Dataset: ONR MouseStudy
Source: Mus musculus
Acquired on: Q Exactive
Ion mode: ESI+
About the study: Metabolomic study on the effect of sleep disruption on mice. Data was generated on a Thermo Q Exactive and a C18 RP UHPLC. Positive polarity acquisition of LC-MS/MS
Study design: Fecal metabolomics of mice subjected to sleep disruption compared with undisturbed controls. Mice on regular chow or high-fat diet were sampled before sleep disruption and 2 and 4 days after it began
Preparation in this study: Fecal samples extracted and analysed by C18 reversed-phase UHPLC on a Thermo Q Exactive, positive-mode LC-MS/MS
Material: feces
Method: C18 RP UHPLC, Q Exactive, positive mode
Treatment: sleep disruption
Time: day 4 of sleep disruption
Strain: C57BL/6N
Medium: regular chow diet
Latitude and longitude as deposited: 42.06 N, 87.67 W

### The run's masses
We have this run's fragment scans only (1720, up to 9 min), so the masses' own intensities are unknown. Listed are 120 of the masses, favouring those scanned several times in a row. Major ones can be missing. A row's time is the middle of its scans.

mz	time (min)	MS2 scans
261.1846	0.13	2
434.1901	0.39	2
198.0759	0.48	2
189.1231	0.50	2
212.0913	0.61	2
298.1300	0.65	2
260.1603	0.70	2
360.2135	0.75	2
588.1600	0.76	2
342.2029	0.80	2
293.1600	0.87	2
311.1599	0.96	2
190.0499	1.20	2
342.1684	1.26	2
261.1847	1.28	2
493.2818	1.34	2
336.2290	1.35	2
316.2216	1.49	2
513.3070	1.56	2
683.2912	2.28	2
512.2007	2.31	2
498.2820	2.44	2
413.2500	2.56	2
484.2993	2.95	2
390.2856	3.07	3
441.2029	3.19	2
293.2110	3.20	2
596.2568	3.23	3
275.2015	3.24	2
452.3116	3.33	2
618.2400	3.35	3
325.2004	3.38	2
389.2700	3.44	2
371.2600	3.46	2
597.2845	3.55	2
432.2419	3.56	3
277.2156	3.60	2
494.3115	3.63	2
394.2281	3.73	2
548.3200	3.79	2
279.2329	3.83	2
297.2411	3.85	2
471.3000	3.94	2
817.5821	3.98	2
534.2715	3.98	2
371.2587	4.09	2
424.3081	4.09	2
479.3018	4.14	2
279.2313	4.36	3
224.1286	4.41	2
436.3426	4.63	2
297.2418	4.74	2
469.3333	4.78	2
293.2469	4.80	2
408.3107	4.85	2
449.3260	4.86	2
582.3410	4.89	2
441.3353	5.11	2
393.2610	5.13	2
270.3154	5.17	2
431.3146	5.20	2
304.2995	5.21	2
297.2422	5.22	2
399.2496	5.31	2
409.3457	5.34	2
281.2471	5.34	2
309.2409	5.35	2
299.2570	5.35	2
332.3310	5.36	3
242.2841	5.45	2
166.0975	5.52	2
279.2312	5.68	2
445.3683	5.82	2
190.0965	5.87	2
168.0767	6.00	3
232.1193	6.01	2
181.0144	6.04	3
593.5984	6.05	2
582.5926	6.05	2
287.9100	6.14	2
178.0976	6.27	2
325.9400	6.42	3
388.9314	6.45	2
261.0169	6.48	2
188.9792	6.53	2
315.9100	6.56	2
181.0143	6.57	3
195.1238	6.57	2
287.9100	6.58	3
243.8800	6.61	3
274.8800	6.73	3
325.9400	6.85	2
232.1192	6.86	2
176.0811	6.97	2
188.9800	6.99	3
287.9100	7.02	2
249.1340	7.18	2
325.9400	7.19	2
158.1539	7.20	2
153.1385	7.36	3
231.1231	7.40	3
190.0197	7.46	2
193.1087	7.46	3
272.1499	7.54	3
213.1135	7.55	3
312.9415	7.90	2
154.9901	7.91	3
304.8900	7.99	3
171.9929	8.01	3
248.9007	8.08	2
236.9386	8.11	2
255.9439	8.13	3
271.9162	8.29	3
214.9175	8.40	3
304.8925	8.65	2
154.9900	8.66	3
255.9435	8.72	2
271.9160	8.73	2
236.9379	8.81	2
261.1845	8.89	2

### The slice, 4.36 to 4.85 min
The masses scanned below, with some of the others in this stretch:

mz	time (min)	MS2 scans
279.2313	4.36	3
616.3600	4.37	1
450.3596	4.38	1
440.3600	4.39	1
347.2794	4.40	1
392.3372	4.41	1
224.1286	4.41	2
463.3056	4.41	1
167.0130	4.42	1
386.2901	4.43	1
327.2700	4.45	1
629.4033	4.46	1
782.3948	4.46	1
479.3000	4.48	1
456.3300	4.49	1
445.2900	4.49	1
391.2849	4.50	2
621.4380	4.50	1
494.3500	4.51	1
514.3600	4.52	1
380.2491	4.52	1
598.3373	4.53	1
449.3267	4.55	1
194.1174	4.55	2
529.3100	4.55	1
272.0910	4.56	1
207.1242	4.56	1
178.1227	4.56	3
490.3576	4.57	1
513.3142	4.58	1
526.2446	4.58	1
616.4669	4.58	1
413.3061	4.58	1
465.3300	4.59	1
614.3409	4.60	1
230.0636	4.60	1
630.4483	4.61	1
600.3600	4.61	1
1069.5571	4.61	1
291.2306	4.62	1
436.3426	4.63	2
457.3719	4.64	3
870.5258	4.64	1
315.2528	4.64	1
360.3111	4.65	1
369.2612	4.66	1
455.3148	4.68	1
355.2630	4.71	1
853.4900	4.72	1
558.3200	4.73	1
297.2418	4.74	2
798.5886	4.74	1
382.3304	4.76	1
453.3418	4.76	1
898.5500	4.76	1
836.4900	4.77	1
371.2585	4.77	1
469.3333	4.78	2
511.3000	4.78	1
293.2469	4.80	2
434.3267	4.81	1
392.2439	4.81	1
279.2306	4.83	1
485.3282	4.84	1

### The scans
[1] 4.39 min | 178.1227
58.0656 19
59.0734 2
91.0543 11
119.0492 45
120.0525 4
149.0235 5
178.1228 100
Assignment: The ion is C11H16NO+. Estimated probability 1.00. Likely class: Benzene and substituted derivatives.
Annotated peaks: 58.0656: C3H8N+ loss of C8H8O; 91.0543: C7H7+ loss of C4H9NO; 119.0492: C8H7O+ loss of C3H9N; 178.1228: C11H16NO+ precursor
Chance of each structure for C11H16NO [M]+: (3-formylphenyl)methyl-trimethylazanium, C[N+](C)(C)Cc1cccc(C=O)c1: 34%; (2-formylphenyl)methyl-trimethylazanium, C[N+](C)(C)Cc1ccccc1C=O: 27%; trimethyl(phenacyl)azanium, C[N+](C)(C)CC(=O)c1ccccc1: 16%; (4-formylphenyl)methyl-trimethylazanium, C[N+](C)(C)Cc1ccc(C=O)cc1: 4%; not listed: 19%

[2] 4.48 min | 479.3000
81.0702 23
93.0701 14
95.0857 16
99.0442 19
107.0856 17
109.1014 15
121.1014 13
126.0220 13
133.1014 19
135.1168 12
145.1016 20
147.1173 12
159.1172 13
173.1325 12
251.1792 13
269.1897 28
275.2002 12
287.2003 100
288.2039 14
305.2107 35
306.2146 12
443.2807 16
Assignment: Ion C27H43O7+, likely [M+H]+ of C27H42O7; structure open. Estimated probability 0.96. Likely class: Steroids and steroid derivatives.
Annotated peaks: 81.0702: C6H9+; 93.0701: C7H9+; 95.0857: C7H11+; 99.0442: C5H7O2+; 107.0856: C8H11+; 109.1014: C8H13+; 121.1014: C9H13+; 133.1014: C10H13+; 135.1168: C10H15+; 145.1016: C11H13+; 147.1173: C11H15+; 159.1172: C12H15+; 173.1325: C13H17+; 251.1792: C19H23+; 269.1897: C19H25O+; 275.2002: C18H27O2+; 287.2003: C19H27O2+ loss of C8H16O5; 305.2107: C19H29O3+ loss of C8H14O4; 443.2807: C27H39O5+ loss of 2 H2O

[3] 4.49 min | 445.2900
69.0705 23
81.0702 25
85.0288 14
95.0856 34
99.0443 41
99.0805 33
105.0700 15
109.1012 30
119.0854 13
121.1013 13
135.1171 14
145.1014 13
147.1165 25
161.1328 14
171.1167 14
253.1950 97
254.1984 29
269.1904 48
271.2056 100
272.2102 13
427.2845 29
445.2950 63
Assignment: Small ions: 171.1167 C13H15+, 161.1328 C12H17+, 147.1165 C11H15+, 145.1014 C11H13+, 135.1171 C10H15+, 121.1013 C9H13+, 119.0854 C9H11+, 109.1012 C8H13+, 105.0700 C8H9+, 95.0856 C7H11+, 85.0288 C4H5O2+, 81.0702 C6H9+, 69.0705 C5H9+. Ranked ion formulas (unconfirmed): C22H41N2O7+ 0.16. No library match.

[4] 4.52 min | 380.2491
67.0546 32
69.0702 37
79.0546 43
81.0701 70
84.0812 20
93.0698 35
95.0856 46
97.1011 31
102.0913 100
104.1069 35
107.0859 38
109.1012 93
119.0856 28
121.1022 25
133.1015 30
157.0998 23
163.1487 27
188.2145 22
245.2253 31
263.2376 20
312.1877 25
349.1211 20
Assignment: Losses from the precursor: C5H8 to 312.1877. Small ions: 163.1487 C12H19+, 133.1015 C10H13+, 121.1022 C9H13+, 119.0856 C9H11+, 109.1012 C8H13+, 107.0859 C8H11+, 104.1069 C5H14NO+, 97.1011 C7H13+, 95.0856 C7H11+, 93.0698 C7H9+, 84.0812 C5H10N+, 81.0701 C6H9+, 79.0546 C6H7+, 69.0702 C5H9+, 67.0546 C5H7+. Possible markers: 104.1069 (choline), 84.0812 (lysine or pipecolate immonium). Formula: undetermined. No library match.

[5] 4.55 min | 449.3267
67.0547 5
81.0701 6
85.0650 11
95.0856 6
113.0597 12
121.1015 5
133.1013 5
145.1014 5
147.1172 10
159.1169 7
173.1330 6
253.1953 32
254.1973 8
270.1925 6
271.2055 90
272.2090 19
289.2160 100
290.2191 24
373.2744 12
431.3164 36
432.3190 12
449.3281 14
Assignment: Ion C27H45O5+, likely [M+H]+ of C27H44O5; structure open. Estimated probability 0.99. Likely class: Steroids and steroid derivatives.
Annotated peaks: 67.0547: C5H7+; 81.0701: C6H9+; 85.0650: C5H9O+; 95.0856: C7H11+; 113.0597: C6H9O2+; 121.1015: C9H13+; 133.1013: C10H13+; 145.1014: C11H13+; 147.1172: C11H15+; 159.1169: C12H15+; 173.1330: C13H17+; 271.2055: C19H27O+ loss of C8H18O4; 289.2160: C19H29O2+ loss of C8H16O3; 373.2744: C24H37O3+ loss of C3H8O2; 431.3164: C27H43O4+ loss of H2O; 449.3281: C27H45O5+ precursor

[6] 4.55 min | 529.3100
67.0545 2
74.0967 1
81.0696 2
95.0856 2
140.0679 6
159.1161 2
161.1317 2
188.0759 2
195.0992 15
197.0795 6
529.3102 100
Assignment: Small ions: 95.0856 C7H11+, 81.0696 C6H9+, 74.0967 C4H12N+, 67.0545 C5H7+. Formula: undetermined. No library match.

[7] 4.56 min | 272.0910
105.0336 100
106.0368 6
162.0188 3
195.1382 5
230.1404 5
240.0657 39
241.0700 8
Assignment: Ion C15H14NO4+, likely [M+H]+ of C15H13NO4; structure open. Estimated probability 1.00.
Annotated peaks: 105.0336: C7H5O+ loss of C8H9NO3; 240.0657: C14H10NO3+ loss of CH4O

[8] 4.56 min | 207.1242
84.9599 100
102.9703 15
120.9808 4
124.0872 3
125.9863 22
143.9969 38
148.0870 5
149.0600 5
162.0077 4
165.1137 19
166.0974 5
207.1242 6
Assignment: Tentative composition C10H15N4O+. This spectrum alone may not be enough to confirm it. Some main peaks are unassigned, so the spectrum may be mixed.

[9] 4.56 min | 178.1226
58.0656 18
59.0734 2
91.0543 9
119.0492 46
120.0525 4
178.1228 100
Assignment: The ion is C11H16NO+. Estimated probability 1.00. Likely class: Benzene and substituted derivatives.
Annotated peaks: 58.0656: C3H8N+ loss of C8H8O; 91.0543: C7H7+ loss of C4H9NO; 119.0492: C8H7O+ loss of C3H9N; 178.1228: C11H16NO+ precursor
Chance of each structure for C11H16NO [M]+: (3-formylphenyl)methyl-trimethylazanium, C[N+](C)(C)Cc1cccc(C=O)c1: 34%; (2-formylphenyl)methyl-trimethylazanium, C[N+](C)(C)Cc1ccccc1C=O: 27%; trimethyl(phenacyl)azanium, C[N+](C)(C)CC(=O)c1ccccc1: 16%; (4-formylphenyl)methyl-trimethylazanium, C[N+](C)(C)Cc1ccc(C=O)cc1: 4%; not listed: 19%

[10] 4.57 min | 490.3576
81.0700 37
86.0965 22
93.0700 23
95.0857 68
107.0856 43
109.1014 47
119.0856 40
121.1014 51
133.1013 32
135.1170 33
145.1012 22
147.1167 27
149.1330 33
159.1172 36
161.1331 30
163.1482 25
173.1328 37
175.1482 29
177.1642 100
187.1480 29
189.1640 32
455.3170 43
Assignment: Small ions: 173.1328 C13H17+, 163.1482 C12H19+, 161.1331 C12H17+, 159.1172 C12H15+, 149.1330 C11H17+, 147.1167 C11H15+, 145.1012 C11H13+, 135.1170 C10H15+, 133.1013 C10H13+, 121.1014 C9H13+, 119.0856 C9H11+, 109.1014 C8H13+, 107.0856 C8H11+, 95.0857 C7H11+, 93.0700 C7H9+, 86.0965 C5H12N+, 81.0700 C6H9+. Possible markers: 86.0965 (leucine or isoleucine immonium). Ranked ion formulas (unconfirmed): C26H52NO5S+ 0.18. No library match.

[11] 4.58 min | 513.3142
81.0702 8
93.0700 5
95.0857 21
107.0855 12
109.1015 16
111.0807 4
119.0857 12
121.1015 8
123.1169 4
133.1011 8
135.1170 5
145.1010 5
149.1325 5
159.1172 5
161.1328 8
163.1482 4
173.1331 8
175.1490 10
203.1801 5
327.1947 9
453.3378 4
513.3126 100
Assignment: Small ions: 173.1331 C13H17+, 163.1482 C12H19+, 161.1328 C12H17+, 159.1172 C12H15+, 149.1325 C11H17+, 145.1010 C11H13+, 135.1170 C10H15+, 133.1011 C10H13+, 123.1169 C9H15+, 121.1015 C9H13+, 119.0857 C9H11+, 109.1015 C8H13+, 107.0855 C8H11+, 95.0857 C7H11+, 93.0700 C7H9+, 81.0702 C6H9+. Ranked ion formulas (unconfirmed): C30H45N2O3S+ 0.12. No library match.

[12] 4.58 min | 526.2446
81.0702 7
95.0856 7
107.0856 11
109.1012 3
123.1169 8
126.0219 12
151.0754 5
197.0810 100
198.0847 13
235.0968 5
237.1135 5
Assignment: Tentative composition C26H40NO8S+. This scan alone may not settle the call. Estimated probability 0.69.
Annotated peaks: 81.0702: C6H9+; 95.0856: C7H11+; 107.0856: C8H11+; 123.1169: C9H15+; 126.0219: C2H8NO3S+; 151.0754: C9H11O2+; 197.0810: C10H13O4+; 235.0968: C13H15O4+; 237.1135: C13H17O4+
Chance of each structure for C26H39NO8S [M+H]+: COc1c(O)c(C)c(CC=C(C)CCC=C(C)CCC=C(C)C(=O)NCCS(=O)(=O)O)c(O)c1OC (in silico): 10%; not listed: 90%

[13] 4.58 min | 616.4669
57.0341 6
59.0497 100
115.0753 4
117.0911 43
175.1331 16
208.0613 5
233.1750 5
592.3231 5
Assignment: Likely PPG (10), CC(O)COC(C)COC(C)COC(C)COC(C)COC(C)COC(C)COC(C)COC(C)COC(C)CO (C30H62O11, [M+NH4]+). Estimated probability 0.80. Likely class: Organooxygen compounds.
Annotated peaks: 57.0341: C3H5O+; 59.0497: C3H7O+; 115.0753: C6H11O2+; 117.0911: C6H13O2+; 175.1331: C9H19O3+; 208.0613: C10H10NO4+; 233.1750: C12H25O4+
Chance of each structure for C30H62O11 [M+NH4]+: PPG (10), CC(O)COC(C)COC(C)COC(C)COC(C)COC(C)COC(C)COC(C)COC(C)COC(C)CO: 80%; CC(O)COC(C)COC(C)COC(C)COC(C)COCC(C)OCC(C)OCC(C)OCC(C)OCC(C)O: 6%; not listed: 14%

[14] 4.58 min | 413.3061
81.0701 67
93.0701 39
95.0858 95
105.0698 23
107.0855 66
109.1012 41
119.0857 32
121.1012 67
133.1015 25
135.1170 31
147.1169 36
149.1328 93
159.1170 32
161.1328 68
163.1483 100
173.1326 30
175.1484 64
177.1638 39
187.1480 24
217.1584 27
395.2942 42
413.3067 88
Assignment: Appears at about the same time as scan 5, and the two masses fit one molecule, C27H44O5, as [M+H]+ there and [M+H-2H2O]+ here. The ion is then C27H41O3+.
Annotated peaks: 81.0701: C6H9+; 93.0701: C7H9+; 95.0858: C7H11+; 105.0698: C8H9+; 107.0855: C8H11+; 109.1012: C8H13+; 119.0857: C9H11+; 121.1012: C9H13+; 133.1015: C10H13+; 135.1170: C10H15+; 147.1169: C11H15+; 149.1328: C11H17+; 159.1170: C12H15+; 161.1328: C12H17+; 163.1483: C12H19+; 173.1326: C13H17+; 175.1484: C13H19+; 177.1638: C13H21+; 187.1480: C14H19+; 217.1584: C15H21O+ loss of C12H20O2; 413.3067: C27H41O3+ precursor

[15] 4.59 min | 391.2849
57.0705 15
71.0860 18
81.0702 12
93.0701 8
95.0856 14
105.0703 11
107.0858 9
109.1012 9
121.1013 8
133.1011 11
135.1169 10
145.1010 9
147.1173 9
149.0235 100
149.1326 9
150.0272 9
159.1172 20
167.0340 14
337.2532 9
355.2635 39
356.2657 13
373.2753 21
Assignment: The ion is C24H39O4+. Estimated probability 1.00. Likely class: Steroids and steroid derivatives.
Annotated peaks: 57.0705: C4H9+; 71.0860: C5H11+; 81.0702: C6H9+; 93.0701: C7H9+; 95.0856: C7H11+; 105.0703: C8H9+; 107.0858: C8H11+; 109.1012: C8H13+; 121.1013: C9H13+; 133.1011: C10H13+; 135.1169: C10H15+; 145.1010: C11H13+; 147.1173: C11H15+; 149.0235: C8H5O3+; 149.1326: C11H17+; 159.1172: C12H15+; 167.0340: C8H7O4+; 337.2532: C24H33O+ loss of 3 H2O; 355.2635: C24H35O2+ loss of 2 H2O; 373.2753: C24H37O3+ loss of H2O

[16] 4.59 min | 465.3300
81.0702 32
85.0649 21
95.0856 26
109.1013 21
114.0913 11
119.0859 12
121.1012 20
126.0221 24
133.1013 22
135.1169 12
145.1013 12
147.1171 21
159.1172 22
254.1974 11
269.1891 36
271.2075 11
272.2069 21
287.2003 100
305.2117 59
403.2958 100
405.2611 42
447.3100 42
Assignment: Small ions: 159.1172 C12H15+, 147.1171 C11H15+, 145.1013 C11H13+, 135.1169 C10H15+, 133.1013 C10H13+, 121.1012 C9H13+, 119.0859 C9H11+, 109.1013 C8H13+, 95.0856 C7H11+, 81.0702 C6H9+. Ranked ion formulas (unconfirmed): C26H45N2O5+ 0.09. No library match.

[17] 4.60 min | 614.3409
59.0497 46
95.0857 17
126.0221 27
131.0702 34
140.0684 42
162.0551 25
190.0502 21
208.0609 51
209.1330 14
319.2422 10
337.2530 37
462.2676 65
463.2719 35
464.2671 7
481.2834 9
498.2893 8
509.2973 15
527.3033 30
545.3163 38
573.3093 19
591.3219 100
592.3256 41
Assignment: Small ions: 95.0857 C7H11+, 59.0497 C3H7O+. Formula: undetermined. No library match.

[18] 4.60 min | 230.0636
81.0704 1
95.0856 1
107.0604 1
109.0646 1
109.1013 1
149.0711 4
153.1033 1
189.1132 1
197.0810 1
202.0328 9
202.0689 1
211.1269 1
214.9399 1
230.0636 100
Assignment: The ion is C13H12NOS+. This scan alone may not settle the call.

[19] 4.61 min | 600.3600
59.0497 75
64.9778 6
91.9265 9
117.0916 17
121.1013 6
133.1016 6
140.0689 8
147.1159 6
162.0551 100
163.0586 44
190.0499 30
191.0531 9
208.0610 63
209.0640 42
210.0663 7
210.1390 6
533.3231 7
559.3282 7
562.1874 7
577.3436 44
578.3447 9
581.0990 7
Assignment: Small ions: 133.1016 C10H13+, 121.1013 C9H13+, 117.0916 C6H13O2+, 59.0497 C3H7O+. Formula: undetermined. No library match.

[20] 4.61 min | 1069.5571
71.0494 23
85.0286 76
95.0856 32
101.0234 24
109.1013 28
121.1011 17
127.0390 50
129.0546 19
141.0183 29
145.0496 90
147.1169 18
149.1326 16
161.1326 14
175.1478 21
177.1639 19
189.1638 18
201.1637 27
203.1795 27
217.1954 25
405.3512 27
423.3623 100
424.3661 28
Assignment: Likely Soyasaponin bg, CC1=C(O)C(=O)CC(OC2CC(C)(C)CC3C4=CCC5C6(C)CCC(OC7OC(C(=O)O)C(O)C(O)C7OC7OC(CO)C(O)C(O)C7OC7OC(C)C(O)C(O)C7O)C(C)(CO)C6CCC5(C)C4(C)CCC23C)O1 or a close isomer (C54H84O21, [M+H]+). Estimated probability 0.90.
Annotated peaks: 71.0494: C4H7O+; 85.0286: C4H5O2+; 95.0856: C7H11+; 101.0234: C4H5O3+; 109.1013: C8H13+; 121.1011: C9H13+; 127.0390: C6H7O3+; 129.0546: C6H9O3+; 141.0183: C6H5O4+; 145.0496: C6H9O4+; 147.1169: C11H15+; 149.1326: C11H17+; 161.1326: C12H17+; 175.1478: C13H19+; 177.1639: C13H21+; 189.1638: C14H21+; 201.1637: C15H21+; 203.1795: C15H23+; 217.1954: C16H25+; 405.3512: C30H45+; 423.3623: C30H47O+
Chance of each structure: Soyasaponin bg, CC1=C(O)C(=O)CC(OC2CC(C)(C)CC3C4=CCC5C6(C)CCC(OC7OC(C(=O)O)C(O)C(O)C7OC7OC(CO)C(O)C(O)C7OC7OC(C)C(O)C(O)C7O)C(C)(CO)C6CCC5(C)C4(C)CCC23C)O1 as [M+H]+: 21%; Primulic acid, CC1OC(OC2C(OC3CCC4(C)C(CCC5(C)C4CC=C4C6CC(C)(C)CCC6(CO)C(O)CC45C)C3(C)C)OC(C(=O)O)C(OC3OC(COC4OC(CO)C(O)C(O)C4O)C(O)C(O)C3O)C2O)C(O)C(O)C1O as [M+H-2H2O]+: 3%; not listed: 76%

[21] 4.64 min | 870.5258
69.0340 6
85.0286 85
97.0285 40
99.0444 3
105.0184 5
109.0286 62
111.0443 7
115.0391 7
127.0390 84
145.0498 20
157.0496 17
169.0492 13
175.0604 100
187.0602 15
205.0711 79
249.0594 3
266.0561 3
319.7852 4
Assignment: Ion C45H76NO15+, likely [M+NH4]+ of C45H72O15; structure open. This scan alone may not settle the call. Estimated probability 0.77.
Annotated peaks: 69.0340: C4H5O+; 85.0286: C4H5O2+; 97.0285: C5H5O2+; 105.0184: C3H5O4+; 109.0286: C6H5O2+; 111.0443: C6H7O2+; 115.0391: C5H7O3+; 127.0390: C6H7O3+; 145.0498: C6H9O4+; 157.0496: C7H9O4+; 169.0492: C8H9O4+; 175.0604: C7H11O5+; 187.0602: C8H11O5+; 205.0711: C8H13O6+

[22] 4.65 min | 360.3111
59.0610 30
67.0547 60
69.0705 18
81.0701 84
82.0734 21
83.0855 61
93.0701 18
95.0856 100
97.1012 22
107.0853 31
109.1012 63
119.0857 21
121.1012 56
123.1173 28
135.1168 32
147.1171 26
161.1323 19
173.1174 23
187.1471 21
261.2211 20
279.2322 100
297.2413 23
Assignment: Ion C20H42NO4+, likely [M+NH4]+ of C20H38O4; structure open. Estimated probability 0.85.
Annotated peaks: 67.0547: C5H7+; 69.0705: C5H9+; 81.0701: C6H9+; 83.0855: C6H11+; 93.0701: C7H9+; 95.0856: C7H11+; 97.1012: C7H13+; 107.0853: C8H11+; 109.1012: C8H13+; 119.0857: C9H11+; 121.1012: C9H13+; 123.1173: C9H15+; 135.1168: C10H15+; 147.1171: C11H15+; 161.1323: C12H17+; 173.1174: C9H17O3+ loss of C11H25NO; 187.1471: C14H19+; 261.2211: C18H29O+; 279.2322: C18H31O2+; 297.2413: C18H33O3+

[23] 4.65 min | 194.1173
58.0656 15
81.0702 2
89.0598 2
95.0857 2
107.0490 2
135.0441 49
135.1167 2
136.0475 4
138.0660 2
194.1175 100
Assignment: The ion is C11H16NO2+. Estimated probability 1.00.
Annotated peaks: 58.0656: C3H8N+ loss of C8H8O2; 81.0702: C6H9+ loss of C5H7NO2; 107.0490: C7H7O+ loss of C4H9NO; 135.0441: C8H7O2+ loss of C3H9N; 194.1175: C11H16NO2+ precursor

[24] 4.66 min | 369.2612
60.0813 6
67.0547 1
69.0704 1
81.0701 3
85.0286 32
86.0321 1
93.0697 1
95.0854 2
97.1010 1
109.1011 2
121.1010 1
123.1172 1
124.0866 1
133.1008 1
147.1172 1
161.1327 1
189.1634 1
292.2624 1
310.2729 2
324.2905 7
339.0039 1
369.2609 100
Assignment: Tentative composition C19H38NaO5+. Estimated probability 0.54.
Annotated peaks: 81.0701: C6H9+; 85.0286: C4H5O2+; 95.0854: C7H11+; 109.1011: C8H13+; 123.1172: C9H15+; 147.1172: C11H15+; 189.1634: C14H21+; 369.2609: C19H38NaO5+ precursor

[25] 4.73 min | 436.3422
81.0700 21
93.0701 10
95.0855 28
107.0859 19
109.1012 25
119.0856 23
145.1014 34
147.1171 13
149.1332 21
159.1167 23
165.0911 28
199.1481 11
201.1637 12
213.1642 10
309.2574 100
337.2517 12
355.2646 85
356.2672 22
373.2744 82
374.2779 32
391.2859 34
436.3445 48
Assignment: The ion is C26H46NO4+. Estimated probability 0.91. Likely class: Steroids and steroid derivatives.
Annotated peaks: 81.0700: C6H9+; 93.0701: C7H9+; 95.0855: C7H11+; 107.0859: C8H11+; 109.1012: C8H13+; 119.0856: C9H11+; 145.1014: C11H13+; 147.1171: C11H15+; 149.1332: C11H17+; 159.1167: C12H15+; 165.0911: C10H13O2+; 199.1481: C15H19+; 201.1637: C15H21+; 213.1642: C16H21+; 309.2574: C23H33+; 337.2517: C24H33O+; 355.2646: C24H35O2+; 373.2744: C24H37O3+; 391.2859: C24H39O4+ loss of C2H7N; 436.3445: C26H46NO4+ precursor

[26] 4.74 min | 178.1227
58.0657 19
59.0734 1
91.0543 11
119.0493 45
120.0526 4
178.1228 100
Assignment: The ion is C11H16NO+. Estimated probability 1.00. Likely class: Benzene and substituted derivatives.
Annotated peaks: 58.0657: C3H8N+ loss of C8H8O; 91.0543: C7H7+ loss of C4H9NO; 119.0493: C8H7O+ loss of C3H9N; 178.1228: C11H16NO+ precursor
Chance of each structure for C11H16NO [M]+: (3-formylphenyl)methyl-trimethylazanium, C[N+](C)(C)Cc1cccc(C=O)c1: 34%; (2-formylphenyl)methyl-trimethylazanium, C[N+](C)(C)Cc1ccccc1C=O: 27%; trimethyl(phenacyl)azanium, C[N+](C)(C)CC(=O)c1ccccc1: 16%; (4-formylphenyl)methyl-trimethylazanium, C[N+](C)(C)Cc1ccc(C=O)cc1: 4%; not listed: 19%

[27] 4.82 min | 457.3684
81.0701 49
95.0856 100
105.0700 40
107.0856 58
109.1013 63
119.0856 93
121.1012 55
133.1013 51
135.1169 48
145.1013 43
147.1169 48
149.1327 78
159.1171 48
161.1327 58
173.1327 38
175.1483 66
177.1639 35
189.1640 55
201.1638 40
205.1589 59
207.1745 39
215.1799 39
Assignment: Ion C30H49O3+, likely [M+H]+ of C30H48O3; structure open. Estimated probability 0.75. Likely class: Prenol lipids.
Annotated peaks: 81.0701: C6H9+; 95.0856: C7H11+; 105.0700: C8H9+; 107.0856: C8H11+; 109.1013: C8H13+; 119.0856: C9H11+; 121.1012: C9H13+; 133.1013: C10H13+; 135.1169: C10H15+; 145.1013: C11H13+; 147.1169: C11H15+; 149.1327: C11H17+; 159.1171: C12H15+; 161.1327: C12H17+; 173.1327: C13H17+; 175.1483: C13H19+; 177.1639: C13H21+; 189.1640: C14H21+; 201.1638: C15H21+; 205.1589: C14H21O+; 207.1745: C14H23O+; 215.1799: C16H23+

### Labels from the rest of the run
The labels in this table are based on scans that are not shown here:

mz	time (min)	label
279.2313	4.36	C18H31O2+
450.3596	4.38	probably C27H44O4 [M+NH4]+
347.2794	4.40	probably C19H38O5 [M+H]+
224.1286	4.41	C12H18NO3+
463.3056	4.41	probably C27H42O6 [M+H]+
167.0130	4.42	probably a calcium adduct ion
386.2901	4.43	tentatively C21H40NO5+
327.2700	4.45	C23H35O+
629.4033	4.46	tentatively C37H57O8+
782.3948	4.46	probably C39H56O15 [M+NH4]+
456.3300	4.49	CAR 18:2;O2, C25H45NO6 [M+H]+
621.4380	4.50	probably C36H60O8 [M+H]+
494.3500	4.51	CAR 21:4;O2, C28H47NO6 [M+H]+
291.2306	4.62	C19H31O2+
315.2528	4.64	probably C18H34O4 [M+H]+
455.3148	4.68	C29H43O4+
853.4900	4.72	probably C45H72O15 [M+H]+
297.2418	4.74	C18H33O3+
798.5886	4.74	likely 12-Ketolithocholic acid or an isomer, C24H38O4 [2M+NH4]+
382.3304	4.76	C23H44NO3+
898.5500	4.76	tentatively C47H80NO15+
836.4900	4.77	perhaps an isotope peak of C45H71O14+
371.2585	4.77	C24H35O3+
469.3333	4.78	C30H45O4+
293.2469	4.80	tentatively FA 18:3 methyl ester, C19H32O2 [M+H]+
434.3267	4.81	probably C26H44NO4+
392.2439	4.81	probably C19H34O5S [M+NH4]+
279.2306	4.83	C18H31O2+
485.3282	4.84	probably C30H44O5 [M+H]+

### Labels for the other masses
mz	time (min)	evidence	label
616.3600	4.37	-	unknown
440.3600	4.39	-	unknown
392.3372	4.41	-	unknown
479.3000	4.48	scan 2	probably C27H42O7 [M+H]+
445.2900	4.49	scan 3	unknown
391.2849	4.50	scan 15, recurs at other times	C24H39O4+ (perhaps background, or a peak's tail)
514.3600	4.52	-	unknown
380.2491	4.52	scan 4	unknown
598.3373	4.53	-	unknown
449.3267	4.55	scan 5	probably C27H44O5 [M+H]+
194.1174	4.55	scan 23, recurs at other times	C11H16NO2+ (perhaps background, or a peak's tail)
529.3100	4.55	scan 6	unknown
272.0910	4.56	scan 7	probably C15H13NO4 [M+H]+
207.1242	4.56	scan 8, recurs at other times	tentatively C10H15N4O+ (the spectrum may be mixed) (perhaps background, or a peak's tail)
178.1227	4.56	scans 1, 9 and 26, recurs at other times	C11H16NO+ (perhaps background, or a peak's tail)
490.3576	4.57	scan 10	unknown
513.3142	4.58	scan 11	unknown
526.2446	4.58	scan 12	tentatively C26H40NO8S+
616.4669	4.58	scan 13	likely PPG (10), C30H62O11 [M+NH4]+, usually a lab contaminant
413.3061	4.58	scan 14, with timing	probably [M+H-2H2O]+ of the molecule that gives 449.3267 (C27H44O5)
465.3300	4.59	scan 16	unknown
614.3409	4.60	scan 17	unknown
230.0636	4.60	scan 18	probably C13H12NOS+
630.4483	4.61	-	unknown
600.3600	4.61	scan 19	unknown
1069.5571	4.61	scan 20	likely Soyasaponin bg or an isomer, C54H84O21 [M+H]+
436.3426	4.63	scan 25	C26H46NO4+
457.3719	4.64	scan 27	probably C30H48O3 [M+H]+
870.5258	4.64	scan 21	probably C45H72O15 [M+NH4]+
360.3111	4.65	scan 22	probably C20H38O4 [M+NH4]+
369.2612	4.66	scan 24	tentatively C19H38NaO5+
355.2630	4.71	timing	probably [M+H-2H2O]+ of the molecule that gives 798.5886 (likely 12-Ketolithocholic acid or an isomer)
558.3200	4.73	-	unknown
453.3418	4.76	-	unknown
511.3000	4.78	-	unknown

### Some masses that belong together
- At 4.55 min, 2 masses probably come from one molecule, C27H44O5: 449.3267 [M+H]+ and 413.3061 [M+H-2H2O]+.
- At 4.74 min, 2 masses probably come from one molecule, likely 12-Ketolithocholic acid or an isomer (C24H38O4): 798.5886 [2M+NH4]+ and 355.2630 [M+H-2H2O]+.